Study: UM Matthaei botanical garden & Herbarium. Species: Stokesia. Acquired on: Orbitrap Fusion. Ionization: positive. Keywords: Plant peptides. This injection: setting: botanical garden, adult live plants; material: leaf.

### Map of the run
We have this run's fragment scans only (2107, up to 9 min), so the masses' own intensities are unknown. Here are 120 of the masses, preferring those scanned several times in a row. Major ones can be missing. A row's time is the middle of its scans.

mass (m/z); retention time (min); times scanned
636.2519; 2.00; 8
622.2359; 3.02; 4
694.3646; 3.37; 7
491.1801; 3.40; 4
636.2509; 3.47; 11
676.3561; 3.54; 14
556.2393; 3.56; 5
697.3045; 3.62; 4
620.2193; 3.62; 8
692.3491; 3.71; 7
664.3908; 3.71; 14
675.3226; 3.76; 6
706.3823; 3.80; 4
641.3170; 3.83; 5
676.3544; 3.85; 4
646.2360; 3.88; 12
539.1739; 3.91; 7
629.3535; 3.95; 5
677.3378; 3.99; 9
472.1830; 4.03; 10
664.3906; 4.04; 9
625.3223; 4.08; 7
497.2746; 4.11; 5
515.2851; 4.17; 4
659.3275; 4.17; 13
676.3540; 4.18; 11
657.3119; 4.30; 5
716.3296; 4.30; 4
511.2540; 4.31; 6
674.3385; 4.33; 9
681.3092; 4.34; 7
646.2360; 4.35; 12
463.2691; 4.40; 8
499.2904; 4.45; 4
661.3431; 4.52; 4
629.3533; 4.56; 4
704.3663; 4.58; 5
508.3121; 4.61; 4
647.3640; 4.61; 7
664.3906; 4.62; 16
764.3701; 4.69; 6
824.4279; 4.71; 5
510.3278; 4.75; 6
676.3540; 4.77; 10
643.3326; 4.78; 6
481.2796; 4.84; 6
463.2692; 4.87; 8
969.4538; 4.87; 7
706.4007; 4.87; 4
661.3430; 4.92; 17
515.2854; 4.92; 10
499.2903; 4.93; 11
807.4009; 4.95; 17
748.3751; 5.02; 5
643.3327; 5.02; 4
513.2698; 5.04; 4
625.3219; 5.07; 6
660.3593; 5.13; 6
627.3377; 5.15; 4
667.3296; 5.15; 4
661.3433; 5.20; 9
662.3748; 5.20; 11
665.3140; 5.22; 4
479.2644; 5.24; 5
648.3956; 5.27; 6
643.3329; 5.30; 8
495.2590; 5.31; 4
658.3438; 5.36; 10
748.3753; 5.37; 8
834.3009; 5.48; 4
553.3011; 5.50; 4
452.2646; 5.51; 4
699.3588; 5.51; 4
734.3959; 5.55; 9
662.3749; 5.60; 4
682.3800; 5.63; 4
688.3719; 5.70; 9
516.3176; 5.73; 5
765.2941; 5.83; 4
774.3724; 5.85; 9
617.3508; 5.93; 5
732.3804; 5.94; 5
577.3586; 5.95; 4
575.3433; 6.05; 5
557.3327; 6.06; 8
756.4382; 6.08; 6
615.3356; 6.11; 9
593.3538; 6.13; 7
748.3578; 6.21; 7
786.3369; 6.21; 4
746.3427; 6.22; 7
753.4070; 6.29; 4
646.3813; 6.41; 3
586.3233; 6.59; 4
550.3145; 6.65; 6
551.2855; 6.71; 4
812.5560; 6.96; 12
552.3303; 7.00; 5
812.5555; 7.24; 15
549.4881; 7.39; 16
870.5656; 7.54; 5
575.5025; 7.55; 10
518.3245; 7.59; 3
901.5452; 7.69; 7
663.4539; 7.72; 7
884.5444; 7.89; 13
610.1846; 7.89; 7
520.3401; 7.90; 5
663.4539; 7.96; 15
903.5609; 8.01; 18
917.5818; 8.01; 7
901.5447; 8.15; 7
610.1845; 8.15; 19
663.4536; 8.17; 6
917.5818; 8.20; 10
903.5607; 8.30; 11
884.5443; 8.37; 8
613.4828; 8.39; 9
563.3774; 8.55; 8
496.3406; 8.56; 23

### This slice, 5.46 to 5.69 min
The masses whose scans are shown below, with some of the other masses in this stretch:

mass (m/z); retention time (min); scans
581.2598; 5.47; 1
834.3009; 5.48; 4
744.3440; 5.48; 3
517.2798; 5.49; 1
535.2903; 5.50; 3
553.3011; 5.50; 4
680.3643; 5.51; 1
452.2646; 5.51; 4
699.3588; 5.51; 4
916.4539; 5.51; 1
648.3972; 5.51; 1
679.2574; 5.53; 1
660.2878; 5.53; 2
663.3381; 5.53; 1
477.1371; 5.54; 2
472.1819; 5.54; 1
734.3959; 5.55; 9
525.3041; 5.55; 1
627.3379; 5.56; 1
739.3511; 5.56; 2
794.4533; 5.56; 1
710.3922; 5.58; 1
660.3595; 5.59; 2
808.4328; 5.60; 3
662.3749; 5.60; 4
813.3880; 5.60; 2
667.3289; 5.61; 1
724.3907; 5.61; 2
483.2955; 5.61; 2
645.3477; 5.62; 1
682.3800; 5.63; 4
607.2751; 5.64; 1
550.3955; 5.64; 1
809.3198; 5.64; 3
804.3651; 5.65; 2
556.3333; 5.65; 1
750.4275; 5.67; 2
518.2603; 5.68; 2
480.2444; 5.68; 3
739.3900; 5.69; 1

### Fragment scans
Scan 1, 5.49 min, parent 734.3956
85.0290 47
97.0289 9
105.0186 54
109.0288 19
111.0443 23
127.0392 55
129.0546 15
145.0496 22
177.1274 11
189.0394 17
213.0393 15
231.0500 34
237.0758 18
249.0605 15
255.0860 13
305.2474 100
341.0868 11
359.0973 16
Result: Ion C35H60NO15+, likely [M+NH4]+ of C35H56O15; structure open. (p = 0.98). Likely class: Prenol lipids.
Peaks: 85.0290: C4H5O2+; 97.0289: C5H5O2+; 105.0186: C3H5O4+; 109.0288: C6H5O2+; 111.0443: C6H7O2+; 127.0392: C6H7O3+; 129.0546: C6H9O3+; 145.0496: C6H9O4+; 177.1274: C12H17O+; 189.0394: C7H9O6+; 213.0393: C9H9O6+; 231.0500: C9H11O7+; 237.0758: C12H13O5+; 249.0605: C9H13O8+; 255.0860: C12H15O6+; 305.2474: C20H33O2+; 341.0868: C15H17O9+; 359.0973: C15H19O10+

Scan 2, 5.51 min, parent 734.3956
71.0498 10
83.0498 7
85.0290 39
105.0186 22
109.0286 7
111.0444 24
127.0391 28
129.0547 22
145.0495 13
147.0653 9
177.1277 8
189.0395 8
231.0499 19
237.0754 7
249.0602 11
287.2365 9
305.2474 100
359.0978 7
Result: Ion C35H60NO15+, likely [M+NH4]+ of C35H56O15; structure open. (p = 0.99). Likely class: Prenol lipids.
Peaks: 71.0498: C4H7O+; 83.0498: C5H7O+; 85.0290: C4H5O2+; 105.0186: C3H5O4+; 109.0286: C6H5O2+; 111.0444: C6H7O2+; 127.0391: C6H7O3+; 129.0547: C6H9O3+; 145.0495: C6H9O4+; 147.0653: C6H11O4+; 177.1277: C12H17O+; 189.0395: C7H9O6+; 231.0499: C9H11O7+; 237.0754: C12H13O5+; 249.0602: C9H13O8+; 287.2365: C20H31O+; 305.2474: C20H33O2+; 359.0978: C15H19O10+

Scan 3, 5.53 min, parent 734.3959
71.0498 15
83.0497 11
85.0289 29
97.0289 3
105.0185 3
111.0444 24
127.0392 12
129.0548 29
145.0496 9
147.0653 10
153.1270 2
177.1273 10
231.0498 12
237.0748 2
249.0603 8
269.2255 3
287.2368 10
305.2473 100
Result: Ion C35H60NO15+, likely [M+NH4]+ of C35H56O15; structure open. (p = 0.98).
Peaks: 71.0498: C4H7O+; 83.0497: C5H7O+; 85.0289: C4H5O2+; 111.0444: C6H7O2+; 127.0392: C6H7O3+; 129.0548: C6H9O3+; 145.0496: C6H9O4+; 147.0653: C6H11O4+; 177.1273: C12H17O+; 231.0498: C9H11O7+; 249.0603: C9H13O8+; 287.2368: C20H31O+; 305.2473: C20H33O2+

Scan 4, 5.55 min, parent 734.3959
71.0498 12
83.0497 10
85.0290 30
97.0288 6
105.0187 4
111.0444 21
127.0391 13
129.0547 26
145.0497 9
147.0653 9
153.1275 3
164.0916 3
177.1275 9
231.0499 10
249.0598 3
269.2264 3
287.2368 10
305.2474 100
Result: Ion C35H60NO15+, likely [M+NH4]+ of C35H56O15; structure open. (p = 0.99).
Peaks: 71.0498: C4H7O+; 83.0497: C5H7O+; 85.0290: C4H5O2+; 97.0288: C5H5O2+; 111.0444: C6H7O2+; 127.0391: C6H7O3+; 129.0547: C6H9O3+; 145.0497: C6H9O4+; 147.0653: C6H11O4+; 177.1275: C12H17O+; 231.0499: C9H11O7+; 287.2368: C20H31O+; 305.2474: C20H33O2+

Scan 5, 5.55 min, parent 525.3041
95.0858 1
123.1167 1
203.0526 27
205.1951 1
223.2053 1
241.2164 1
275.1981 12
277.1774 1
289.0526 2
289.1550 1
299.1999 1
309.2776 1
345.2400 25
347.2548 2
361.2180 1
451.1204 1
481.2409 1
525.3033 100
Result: Ion C26H46NaO9+, likely [M+Na]+ of C26H46O9; structure open. (p = 0.98). Likely class: Prenol lipids.
Peaks: 203.0526: C6H12NaO6+; 275.1981: C16H28NaO2+; 289.0526: C9H14NaO9+; 345.2400: C20H34NaO3+ loss of C6H12O6; 347.2548: C20H36NaO3+ loss of C6H10O6; 481.2409: C23H38NaO9+ loss of C3H8; 525.3033: C26H46NaO9+ (precursor)

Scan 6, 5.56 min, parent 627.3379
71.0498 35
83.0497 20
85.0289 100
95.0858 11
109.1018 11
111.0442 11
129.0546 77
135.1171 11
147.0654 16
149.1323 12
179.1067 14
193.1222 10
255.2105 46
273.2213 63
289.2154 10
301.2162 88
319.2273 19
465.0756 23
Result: Ion C32H51O12+, likely [M+H]+ of C32H50O12; structure open. (p = 0.79).
Peaks: 71.0498: C4H7O+; 83.0497: C5H7O+; 85.0289: C4H5O2+; 95.0858: C7H11+; 109.1018: C8H13+; 111.0442: C6H7O2+; 129.0546: C6H9O3+; 135.1171: C10H15+; 147.0654: C6H11O4+; 149.1323: C11H17+; 179.1067: C11H15O2+; 193.1222: C12H17O2+; 255.2105: C19H27+; 273.2213: C19H29O+; 289.2154: C19H29O2+; 301.2162: C20H29O2+; 319.2273: C20H31O3+

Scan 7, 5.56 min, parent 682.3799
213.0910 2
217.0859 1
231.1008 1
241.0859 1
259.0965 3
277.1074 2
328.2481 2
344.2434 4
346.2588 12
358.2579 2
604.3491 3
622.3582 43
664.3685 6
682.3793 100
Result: Tentative composition C35H56NO12+. (p = 0.56).
Peaks: 259.0965: C15H15O4+; 277.1074: C15H17O5+; 344.2434: C18H34NO5+; 346.2588: C18H36NO5+; 358.2579: C19H36NO5+; 604.3491: C33H50NO9+ loss of C2H6O3; 622.3582: C33H52NO10+ loss of C2H4O2; 664.3685: C35H54NO11+ loss of H2O; 682.3793: C35H56NO12+ (precursor)

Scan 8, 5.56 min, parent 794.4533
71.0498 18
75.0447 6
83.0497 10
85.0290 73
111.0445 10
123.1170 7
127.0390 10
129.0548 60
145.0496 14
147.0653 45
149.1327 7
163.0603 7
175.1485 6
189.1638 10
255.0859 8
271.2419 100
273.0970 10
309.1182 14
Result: Ion C38H68NO16+, likely [M+NH4]+ of C38H64O16; structure open. (p = 0.95).
Peaks: 71.0498: C4H7O+; 75.0447: C3H7O2+; 83.0497: C5H7O+; 85.0290: C4H5O2+; 111.0445: C6H7O2+; 123.1170: C9H15+; 127.0390: C6H7O3+; 129.0548: C6H9O3+; 145.0496: C6H9O4+; 147.0653: C6H11O4+; 149.1327: C11H17+; 163.0603: C6H11O5+; 175.1485: C13H19+; 189.1638: C14H21+; 255.0859: C12H15O6+; 271.2419: C20H31+; 273.0970: C12H17O7+; 309.1182: C12H21O9+

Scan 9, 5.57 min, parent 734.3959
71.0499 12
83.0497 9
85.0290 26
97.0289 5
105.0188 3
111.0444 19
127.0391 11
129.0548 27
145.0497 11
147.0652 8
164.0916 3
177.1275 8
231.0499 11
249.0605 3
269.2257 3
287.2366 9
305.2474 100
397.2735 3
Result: Ion C35H60NO15+, likely [M+NH4]+ of C35H56O15; structure open. (p = 0.98).
Peaks: 71.0499: C4H7O+; 83.0497: C5H7O+; 85.0290: C4H5O2+; 97.0289: C5H5O2+; 111.0444: C6H7O2+; 127.0391: C6H7O3+; 129.0548: C6H9O3+; 145.0497: C6H9O4+; 147.0652: C6H11O4+; 177.1275: C12H17O+; 231.0499: C9H11O7+; 287.2366: C20H31O+; 305.2474: C20H33O2+

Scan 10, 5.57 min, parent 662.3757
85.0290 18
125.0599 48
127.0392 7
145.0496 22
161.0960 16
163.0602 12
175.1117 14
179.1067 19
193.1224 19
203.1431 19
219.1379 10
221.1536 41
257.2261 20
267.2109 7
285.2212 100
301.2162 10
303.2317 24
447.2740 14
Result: Ion C32H56NO13+, likely [M+NH4]+ of C32H52O13; structure open. (p = 0.99).
Peaks: 85.0290: C4H5O2+; 125.0599: C7H9O2+; 127.0392: C6H7O3+; 145.0496: C6H9O4+; 161.0960: C11H13O+; 163.0602: C6H11O5+; 175.1117: C12H15O+; 179.1067: C11H15O2+; 193.1224: C12H17O2+; 203.1431: C14H19O+; 219.1379: C14H19O2+; 221.1536: C14H21O2+; 257.2261: C19H29+; 267.2109: C20H27+; 285.2212: C20H29O+; 301.2162: C20H29O2+; 303.2317: C20H31O2+

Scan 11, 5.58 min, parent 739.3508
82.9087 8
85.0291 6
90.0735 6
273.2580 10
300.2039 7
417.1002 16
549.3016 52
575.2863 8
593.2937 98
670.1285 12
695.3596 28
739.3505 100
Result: Appears at about the same time as scan 1, and together they fit one molecule, C35H56O15, as [M+NH4]+ there and [M+Na]+ here. That would make the ion C35H56NaO15+.
Chance of each structure for C35H56O15 [M+Na]+: CC1OC(OC2C(OCC3(C)CCCC4(C)C3CCC35CC(CCC34)C(O)(CO)C5)OC(COC(=O)CC(=O)O)C(O)C2O)C(O)C(O)C1O (in silico) (0.10); something else (0.90)
Peaks: 85.0291: C4H5O2+; 273.2580: C20H33+; 417.1002: C15H22NaO12+; 549.3016: C28H46NaO9+ loss of C7H10O6; 593.2937: C29H46NaO11+ loss of C6H10O4; 695.3596: C34H56NaO13+ loss of CO2; 739.3505: C35H56NaO15+ (precursor)

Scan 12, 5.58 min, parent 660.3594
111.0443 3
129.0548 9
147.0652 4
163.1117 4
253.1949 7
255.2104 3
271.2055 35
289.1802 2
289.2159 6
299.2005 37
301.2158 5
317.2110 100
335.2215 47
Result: Ion C32H54NO13+, likely [M+NH4]+ of C32H50O13; structure open. (p = 0.97). Likely class: Prenol lipids.
Peaks: 129.0548: C6H9O3+; 147.0652: C6H11O4+; 163.1117: C11H15O+; 253.1949: C19H25+; 271.2055: C19H27O+; 289.2159: C19H29O2+; 299.2005: C20H27O2+; 301.2158: C20H29O2+; 317.2110: C20H29O3+; 335.2215: C20H31O4+

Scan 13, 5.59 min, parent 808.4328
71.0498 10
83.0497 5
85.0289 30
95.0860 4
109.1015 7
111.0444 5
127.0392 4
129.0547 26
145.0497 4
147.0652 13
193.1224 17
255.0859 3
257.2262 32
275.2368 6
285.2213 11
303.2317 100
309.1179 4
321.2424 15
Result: Ion C38H66NO17+, likely [M+NH4]+ of C38H62O17; structure open. (p = 0.99). Likely class: Prenol lipids.
Peaks: 71.0498: C4H7O+; 83.0497: C5H7O+; 85.0289: C4H5O2+; 95.0860: C7H11+; 109.1015: C8H13+; 111.0444: C6H7O2+; 129.0547: C6H9O3+; 147.0652: C6H11O4+; 193.1224: C12H17O2+; 257.2262: C19H29+; 275.2368: C19H31O+; 285.2213: C20H29O+; 303.2317: C20H31O2+; 309.1179: C12H21O9+; 321.2424: C20H33O3+

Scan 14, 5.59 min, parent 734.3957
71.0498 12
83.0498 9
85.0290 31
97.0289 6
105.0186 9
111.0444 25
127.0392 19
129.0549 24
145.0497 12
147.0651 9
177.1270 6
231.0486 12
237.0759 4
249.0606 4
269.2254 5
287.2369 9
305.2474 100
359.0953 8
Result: Ion C35H60NO15+, likely [M+NH4]+ of C35H56O15; structure open. (p = 0.98).
Peaks: 71.0498: C4H7O+; 83.0498: C5H7O+; 85.0290: C4H5O2+; 97.0289: C5H5O2+; 105.0186: C3H5O4+; 111.0444: C6H7O2+; 127.0392: C6H7O3+; 129.0549: C6H9O3+; 145.0497: C6H9O4+; 147.0651: C6H11O4+; 177.1270: C12H17O+; 237.0759: C12H13O5+; 249.0606: C9H13O8+; 269.2254: C20H29+; 287.2369: C20H31O+; 305.2474: C20H33O2+

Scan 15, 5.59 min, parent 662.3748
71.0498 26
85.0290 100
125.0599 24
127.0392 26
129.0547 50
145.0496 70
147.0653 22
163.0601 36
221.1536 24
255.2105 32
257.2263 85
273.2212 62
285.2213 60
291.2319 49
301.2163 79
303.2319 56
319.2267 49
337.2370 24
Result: Ion C32H56NO13+, likely [M+NH4]+ of C32H52O13; structure open. (p = 0.97).
Peaks: 71.0498: C4H7O+; 85.0290: C4H5O2+; 125.0599: C7H9O2+; 127.0392: C6H7O3+; 129.0547: C6H9O3+; 145.0496: C6H9O4+; 147.0653: C6H11O4+; 163.0601: C6H11O5+; 221.1536: C14H21O2+; 255.2105: C19H27+; 257.2263: C19H29+; 273.2212: C19H29O+; 285.2213: C20H29O+; 291.2319: C19H31O2+; 301.2163: C20H29O2+; 303.2319: C20H31O2+; 319.2267: C20H31O3+; 337.2370: C20H33O4+

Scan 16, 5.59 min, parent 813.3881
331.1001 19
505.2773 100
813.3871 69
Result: Comes out with scan 13, and together they fit one molecule, C38H62O17, as [M+NH4]+ there and [M+Na]+ here. So this ion is probably C38H62NaO17+.
Peaks: 331.1001: C12H20NaO9+; 505.2773: C26H42NaO8+; 813.3871: C38H62NaO17+ (precursor)

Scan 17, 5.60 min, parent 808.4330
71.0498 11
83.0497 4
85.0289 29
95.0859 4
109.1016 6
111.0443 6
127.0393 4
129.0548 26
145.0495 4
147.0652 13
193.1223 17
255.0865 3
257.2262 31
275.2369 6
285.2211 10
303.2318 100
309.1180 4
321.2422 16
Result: Ion C38H66NO17+, likely [M+NH4]+ of C38H62O17; structure open. (p = 0.99). Likely class: Prenol lipids.
Peaks: 71.0498: C4H7O+; 85.0289: C4H5O2+; 109.1016: C8H13+; 111.0443: C6H7O2+; 129.0548: C6H9O3+; 145.0495: C6H9O4+; 147.0652: C6H11O4+; 193.1223: C12H17O2+; 257.2262: C19H29+; 275.2369: C19H31O+; 285.2211: C20H29O+; 303.2318: C20H31O2+; 309.1180: C12H21O9+; 321.2422: C20H33O3+

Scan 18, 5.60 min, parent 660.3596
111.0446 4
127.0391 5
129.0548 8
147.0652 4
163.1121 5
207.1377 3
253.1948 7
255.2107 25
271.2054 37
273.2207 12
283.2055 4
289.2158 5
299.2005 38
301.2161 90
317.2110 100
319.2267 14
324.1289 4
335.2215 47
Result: Ion C32H54NO13+, likely [M+NH4]+ of C32H50O13; structure open. (p = 0.92).
Peaks: 127.0391: C6H7O3+; 129.0548: C6H9O3+; 163.1121: C11H15O+; 253.1948: C19H25+; 255.2107: C19H27+; 271.2054: C19H27O+; 273.2207: C19H29O+; 283.2055: C20H27O+; 289.2158: C19H29O2+; 299.2005: C20H27O2+; 301.2161: C20H29O2+; 317.2110: C20H29O3+; 319.2267: C20H31O3+; 324.1289: C12H22NO9+; 335.2215: C20H31O4+

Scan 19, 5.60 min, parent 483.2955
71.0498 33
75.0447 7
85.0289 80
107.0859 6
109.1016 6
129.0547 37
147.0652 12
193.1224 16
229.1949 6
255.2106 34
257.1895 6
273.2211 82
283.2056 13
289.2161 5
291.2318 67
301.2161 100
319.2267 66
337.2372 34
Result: Ion C26H43O8+, likely [M+H]+ of C26H42O8; structure open. (p = 0.86).
Peaks: 71.0498: C4H7O+; 75.0447: C3H7O2+; 85.0289: C4H5O2+; 107.0859: C8H11+; 109.1016: C8H13+; 129.0547: C6H9O3+; 147.0652: C6H11O4+; 193.1224: C12H17O2+; 229.1949: C17H25+; 255.2106: C19H27+; 257.1895: C18H25O+; 273.2211: C19H29O+; 289.2161: C19H29O2+ loss of C7H14O6; 291.2318: C19H31O2+ loss of C7H12O6; 301.2161: C20H29O2+ loss of C6H14O6; 319.2267: C20H31O3+ loss of C6H12O5; 337.2372: C20H33O4+ loss of C6H10O4

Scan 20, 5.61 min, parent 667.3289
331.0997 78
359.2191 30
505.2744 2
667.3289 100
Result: Comes out with scan 10, and together they fit one molecule, C32H52O13, as [M+NH4]+ there and [M+Na]+ here. So this ion is probably C32H52NaO13+.
Peaks: 331.0997: C12H20NaO9+; 359.2191: C20H32NaO4+; 667.3289: C32H52NaO13+ (precursor)

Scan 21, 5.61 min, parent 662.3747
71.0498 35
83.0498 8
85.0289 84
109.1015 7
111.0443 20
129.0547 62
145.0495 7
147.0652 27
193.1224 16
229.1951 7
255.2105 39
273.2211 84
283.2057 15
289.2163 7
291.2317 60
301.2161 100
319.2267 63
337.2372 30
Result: Ion C32H56NO13+, likely [M+NH4]+ of C32H52O13; structure open. (p = 0.93).
Peaks: 71.0498: C4H7O+; 83.0498: C5H7O+; 85.0289: C4H5O2+; 109.1015: C8H13+; 111.0443: C6H7O2+; 129.0547: C6H9O3+; 145.0495: C6H9O4+; 147.0652: C6H11O4+; 193.1224: C12H17O2+; 229.1951: C17H25+; 255.2105: C19H27+; 273.2211: C19H29O+; 283.2057: C20H27O+; 289.2163: C19H29O2+; 291.2317: C19H31O2+; 301.2161: C20H29O2+; 319.2267: C20H31O3+; 337.2372: C20H33O4+

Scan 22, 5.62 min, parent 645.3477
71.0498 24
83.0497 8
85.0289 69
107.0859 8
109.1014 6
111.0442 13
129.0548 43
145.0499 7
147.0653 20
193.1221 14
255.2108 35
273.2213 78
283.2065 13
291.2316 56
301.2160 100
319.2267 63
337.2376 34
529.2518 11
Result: Ion C32H53O13+, likely [M+H]+ of C32H52O13; structure open. (p = 0.81). Likely class: Prenol lipids.
Peaks: 71.0498: C4H7O+; 83.0497: C5H7O+; 85.0289: C4H5O2+; 107.0859: C8H11+; 109.1014: C8H13+; 111.0442: C6H7O2+; 129.0548: C6H9O3+; 145.0499: C6H9O4+; 147.0653: C6H11O4+; 193.1221: C12H17O2+; 255.2108: C19H27+; 273.2213: C19H29O+; 283.2065: C20H27O+; 291.2316: C19H31O2+; 301.2160: C20H29O2+; 319.2267: C20H31O3+; 337.2376: C20H33O4+

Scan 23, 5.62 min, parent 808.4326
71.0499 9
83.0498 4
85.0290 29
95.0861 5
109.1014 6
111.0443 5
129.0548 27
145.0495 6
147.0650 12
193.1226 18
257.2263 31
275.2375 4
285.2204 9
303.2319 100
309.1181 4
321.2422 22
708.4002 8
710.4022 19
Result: Ion C38H66NO17+, likely [M+NH4]+ of C38H62O17; structure open. (p = 0.99).
Peaks: 71.0499: C4H7O+; 83.0498: C5H7O+; 85.0290: C4H5O2+; 95.0861: C7H11+; 109.1014: C8H13+; 111.0443: C6H7O2+; 129.0548: C6H9O3+; 145.0495: C6H9O4+; 147.0650: C6H11O4+; 193.1226: C12H17O2+; 257.2263: C19H29+; 275.2375: C19H31O+; 285.2204: C20H29O+; 303.2319: C20H31O2+; 309.1181: C12H21O9+; 321.2422: C20H33O3+; 708.4002: C30H62NO17+ loss of C8H4

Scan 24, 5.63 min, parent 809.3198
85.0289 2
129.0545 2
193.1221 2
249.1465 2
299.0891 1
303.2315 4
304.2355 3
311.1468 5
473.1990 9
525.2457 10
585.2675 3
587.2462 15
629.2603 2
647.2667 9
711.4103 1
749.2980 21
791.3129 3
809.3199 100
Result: Ion C37H54NaO18+, likely [M+Na]+ of C37H54O18; structure open. (p = 0.82).
Peaks: 85.0289: C4H5O2+; 129.0545: C6H9O3+; 193.1221: C12H17O2+; 249.1465: C13H22NaO3+; 299.0891: C15H16NaO5+; 303.2315: C20H31O2+; 311.1468: C14H24NaO6+; 473.1990: C20H34NaO11+; 525.2457: C28H38NaO8+; 629.2603: C31H42NaO12+ loss of C6H12O6; 647.2667: C31H44NaO13+ loss of C6H10O5; 749.2980: C35H50NaO16+ loss of C2H4O2; 791.3129: C37H52NaO17+ loss of H2O; 809.3199: C37H54NaO18+ (precursor)

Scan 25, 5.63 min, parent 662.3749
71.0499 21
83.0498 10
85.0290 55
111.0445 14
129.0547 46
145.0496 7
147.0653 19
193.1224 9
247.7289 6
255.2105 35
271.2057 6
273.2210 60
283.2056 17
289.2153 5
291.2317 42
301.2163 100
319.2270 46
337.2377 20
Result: Ion C32H56NO13+, likely [M+NH4]+ of C32H52O13; structure open. (p = 0.94).
Peaks: 71.0499: C4H7O+; 83.0498: C5H7O+; 85.0290: C4H5O2+; 111.0445: C6H7O2+; 129.0547: C6H9O3+; 145.0496: C6H9O4+; 147.0653: C6H11O4+; 193.1224: C12H17O2+; 255.2105: C19H27+; 271.2057: C19H27O+; 273.2210: C19H29O+; 283.2056: C20H27O+; 289.2153: C19H29O2+; 291.2317: C19H31O2+; 301.2163: C20H29O2+; 319.2270: C20H31O3+; 337.2377: C20H33O4+

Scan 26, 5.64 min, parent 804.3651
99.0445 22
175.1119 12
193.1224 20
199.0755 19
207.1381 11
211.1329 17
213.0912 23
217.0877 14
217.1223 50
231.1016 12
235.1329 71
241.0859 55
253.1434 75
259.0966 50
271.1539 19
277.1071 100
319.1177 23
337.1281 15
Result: Appears at about the same time as scan 24, and together they fit one molecule, C37H54O18, as [M+Na]+ there and [M+NH4]+ here. That would make the ion C37H58NO18+.
Peaks: 99.0445: C5H7O2+; 175.1119: C12H15O+; 193.1224: C12H17O2+; 199.0755: C13H11O2+; 207.1381: C13H19O2+; 211.1329: C12H19O3+; 213.0912: C14H13O2+; 217.0877: C16H11N+•; 217.1223: C14H17O2+; 231.1016: C14H15O3+; 235.1329: C14H19O3+; 241.0859: C15H13O3+; 253.1434: C14H21O4+; 259.0966: C15H15O4+; 271.1539: C14H23O5+; 277.1071: C15H17O5+; 319.1177: C17H19O6+; 337.1281: C17H21O7+

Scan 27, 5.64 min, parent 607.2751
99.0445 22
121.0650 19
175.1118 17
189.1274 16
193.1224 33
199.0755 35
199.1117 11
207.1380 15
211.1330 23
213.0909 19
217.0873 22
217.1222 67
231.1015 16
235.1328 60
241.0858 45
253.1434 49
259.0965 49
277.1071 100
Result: Tentative composition C31H43O12+. (p = 0.54).
Peaks: 99.0445: C5H7O2+; 121.0650: C8H9O+; 175.1118: C12H15O+; 189.1274: C13H17O+; 193.1224: C12H17O2+; 199.0755: C13H11O2+; 199.1117: C14H15O+; 207.1380: C13H19O2+; 211.1330: C12H19O3+; 213.0909: C14H13O2+; 217.1222: C14H17O2+; 231.1015: C14H15O3+; 235.1328: C14H19O3+; 241.0858: C15H13O3+; 253.1434: C14H21O4+; 259.0965: C15H15O4+; 277.1071: C15H17O5+

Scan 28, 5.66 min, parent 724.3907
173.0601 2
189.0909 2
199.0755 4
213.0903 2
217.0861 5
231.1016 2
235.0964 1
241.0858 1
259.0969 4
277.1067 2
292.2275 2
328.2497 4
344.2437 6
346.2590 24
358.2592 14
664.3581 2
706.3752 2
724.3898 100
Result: Tentative formulas, best first: C37H58NO13+ 0.57. Assuming C37H58NO13+: fragment formulas: 358.2592 C19H36NO5+, 346.2590 C18H36NO5+, 344.2437 C18H34NO5+, 328.2497 C18H34NO4+, 292.2275 C18H30NO2+, 277.1067 C15H17O5+, 259.0969 C15H15O4+, 241.0858 C15H13O3+, 235.0964 C13H15O4+, 231.1016 C14H15O3+, 217.0861 C13H13O3+, 213.0903 C14H13O2+, 199.0755 C13H11O2+, 189.0909 C12H13O2+, 173.0601 C11H9O2+.

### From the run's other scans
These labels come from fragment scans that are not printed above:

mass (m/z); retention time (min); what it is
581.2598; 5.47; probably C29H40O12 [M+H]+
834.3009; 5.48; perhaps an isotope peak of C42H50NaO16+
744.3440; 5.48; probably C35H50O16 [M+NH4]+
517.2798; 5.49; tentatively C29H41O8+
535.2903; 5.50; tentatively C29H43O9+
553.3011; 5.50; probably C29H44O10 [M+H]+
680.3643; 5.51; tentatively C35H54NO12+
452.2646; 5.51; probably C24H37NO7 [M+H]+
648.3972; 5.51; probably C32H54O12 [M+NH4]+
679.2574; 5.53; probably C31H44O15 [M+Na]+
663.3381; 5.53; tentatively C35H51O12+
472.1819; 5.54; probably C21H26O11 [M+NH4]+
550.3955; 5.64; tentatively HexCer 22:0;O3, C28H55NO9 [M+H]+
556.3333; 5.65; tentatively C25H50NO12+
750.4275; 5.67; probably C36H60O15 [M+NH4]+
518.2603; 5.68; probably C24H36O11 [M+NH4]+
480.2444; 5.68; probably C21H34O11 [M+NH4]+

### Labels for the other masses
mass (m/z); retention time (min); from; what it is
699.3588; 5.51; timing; probably [M+H-H2O]+ of the molecule that gives 734.3959 (C35H56O15)
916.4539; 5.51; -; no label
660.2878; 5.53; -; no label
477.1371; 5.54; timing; probably [M+Na]+ of the molecule that gives 472.1819 (C21H26O11)
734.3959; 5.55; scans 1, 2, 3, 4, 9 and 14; probably C35H56O15 [M+NH4]+
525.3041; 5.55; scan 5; probably C26H46O9 [M+Na]+
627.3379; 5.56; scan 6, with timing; probably [M+H-H2O]+ of the molecule that gives 645.3477 (C32H52O13)
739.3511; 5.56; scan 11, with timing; probably [M+Na]+ of the molecule that gives 734.3959 (C35H56O15)
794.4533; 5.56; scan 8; probably C38H64O16 [M+NH4]+
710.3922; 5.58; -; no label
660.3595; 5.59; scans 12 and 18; probably C32H50O13 [M+NH4]+
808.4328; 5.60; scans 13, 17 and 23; probably C38H62O17 [M+NH4]+
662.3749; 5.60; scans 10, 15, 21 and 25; probably C32H52O13 [M+NH4]+
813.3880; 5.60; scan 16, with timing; probably [M+Na]+ of the molecule that gives 808.4328 (C38H62O17)
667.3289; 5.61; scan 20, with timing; probably [M+Na]+ of the molecule that gives 645.3477 (C32H52O13)
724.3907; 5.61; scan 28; no label
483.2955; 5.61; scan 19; probably C26H42O8 [M+H]+
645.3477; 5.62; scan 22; probably C32H52O13 [M+H]+
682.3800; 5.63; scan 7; tentatively C35H56NO12+
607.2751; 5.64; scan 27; tentatively C31H43O12+
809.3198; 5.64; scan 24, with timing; probably [M+Na]+ of the molecule that gives 804.3651 (C37H54O18)
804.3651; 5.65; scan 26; probably C37H54O18 [M+NH4]+
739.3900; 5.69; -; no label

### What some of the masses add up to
- At 5.54 min, 2 masses probably come from one molecule, C21H26O11: 472.1819 [M+NH4]+ and 477.1371 [M+Na]+.
- At 5.55 min, 3 masses probably come from one molecule, C35H56O15: 734.3959 [M+NH4]+, 739.3511 [M+Na]+ and 699.3588 [M+H-H2O]+.
- At 5.60 min, 2 masses probably come from one molecule, C38H62O17: 808.4328 [M+NH4]+ and 813.3880 [M+Na]+.
- At 5.62 min, 3 masses probably come from one molecule, C32H52O13: 645.3477 [M+H]+, 667.3289 [M+Na]+ and 627.3379 [M+H-H2O]+.
- At 5.65 min, 2 masses probably come from one molecule, C37H54O18: 804.3651 [M+NH4]+ and 809.3198 [M+Na]+.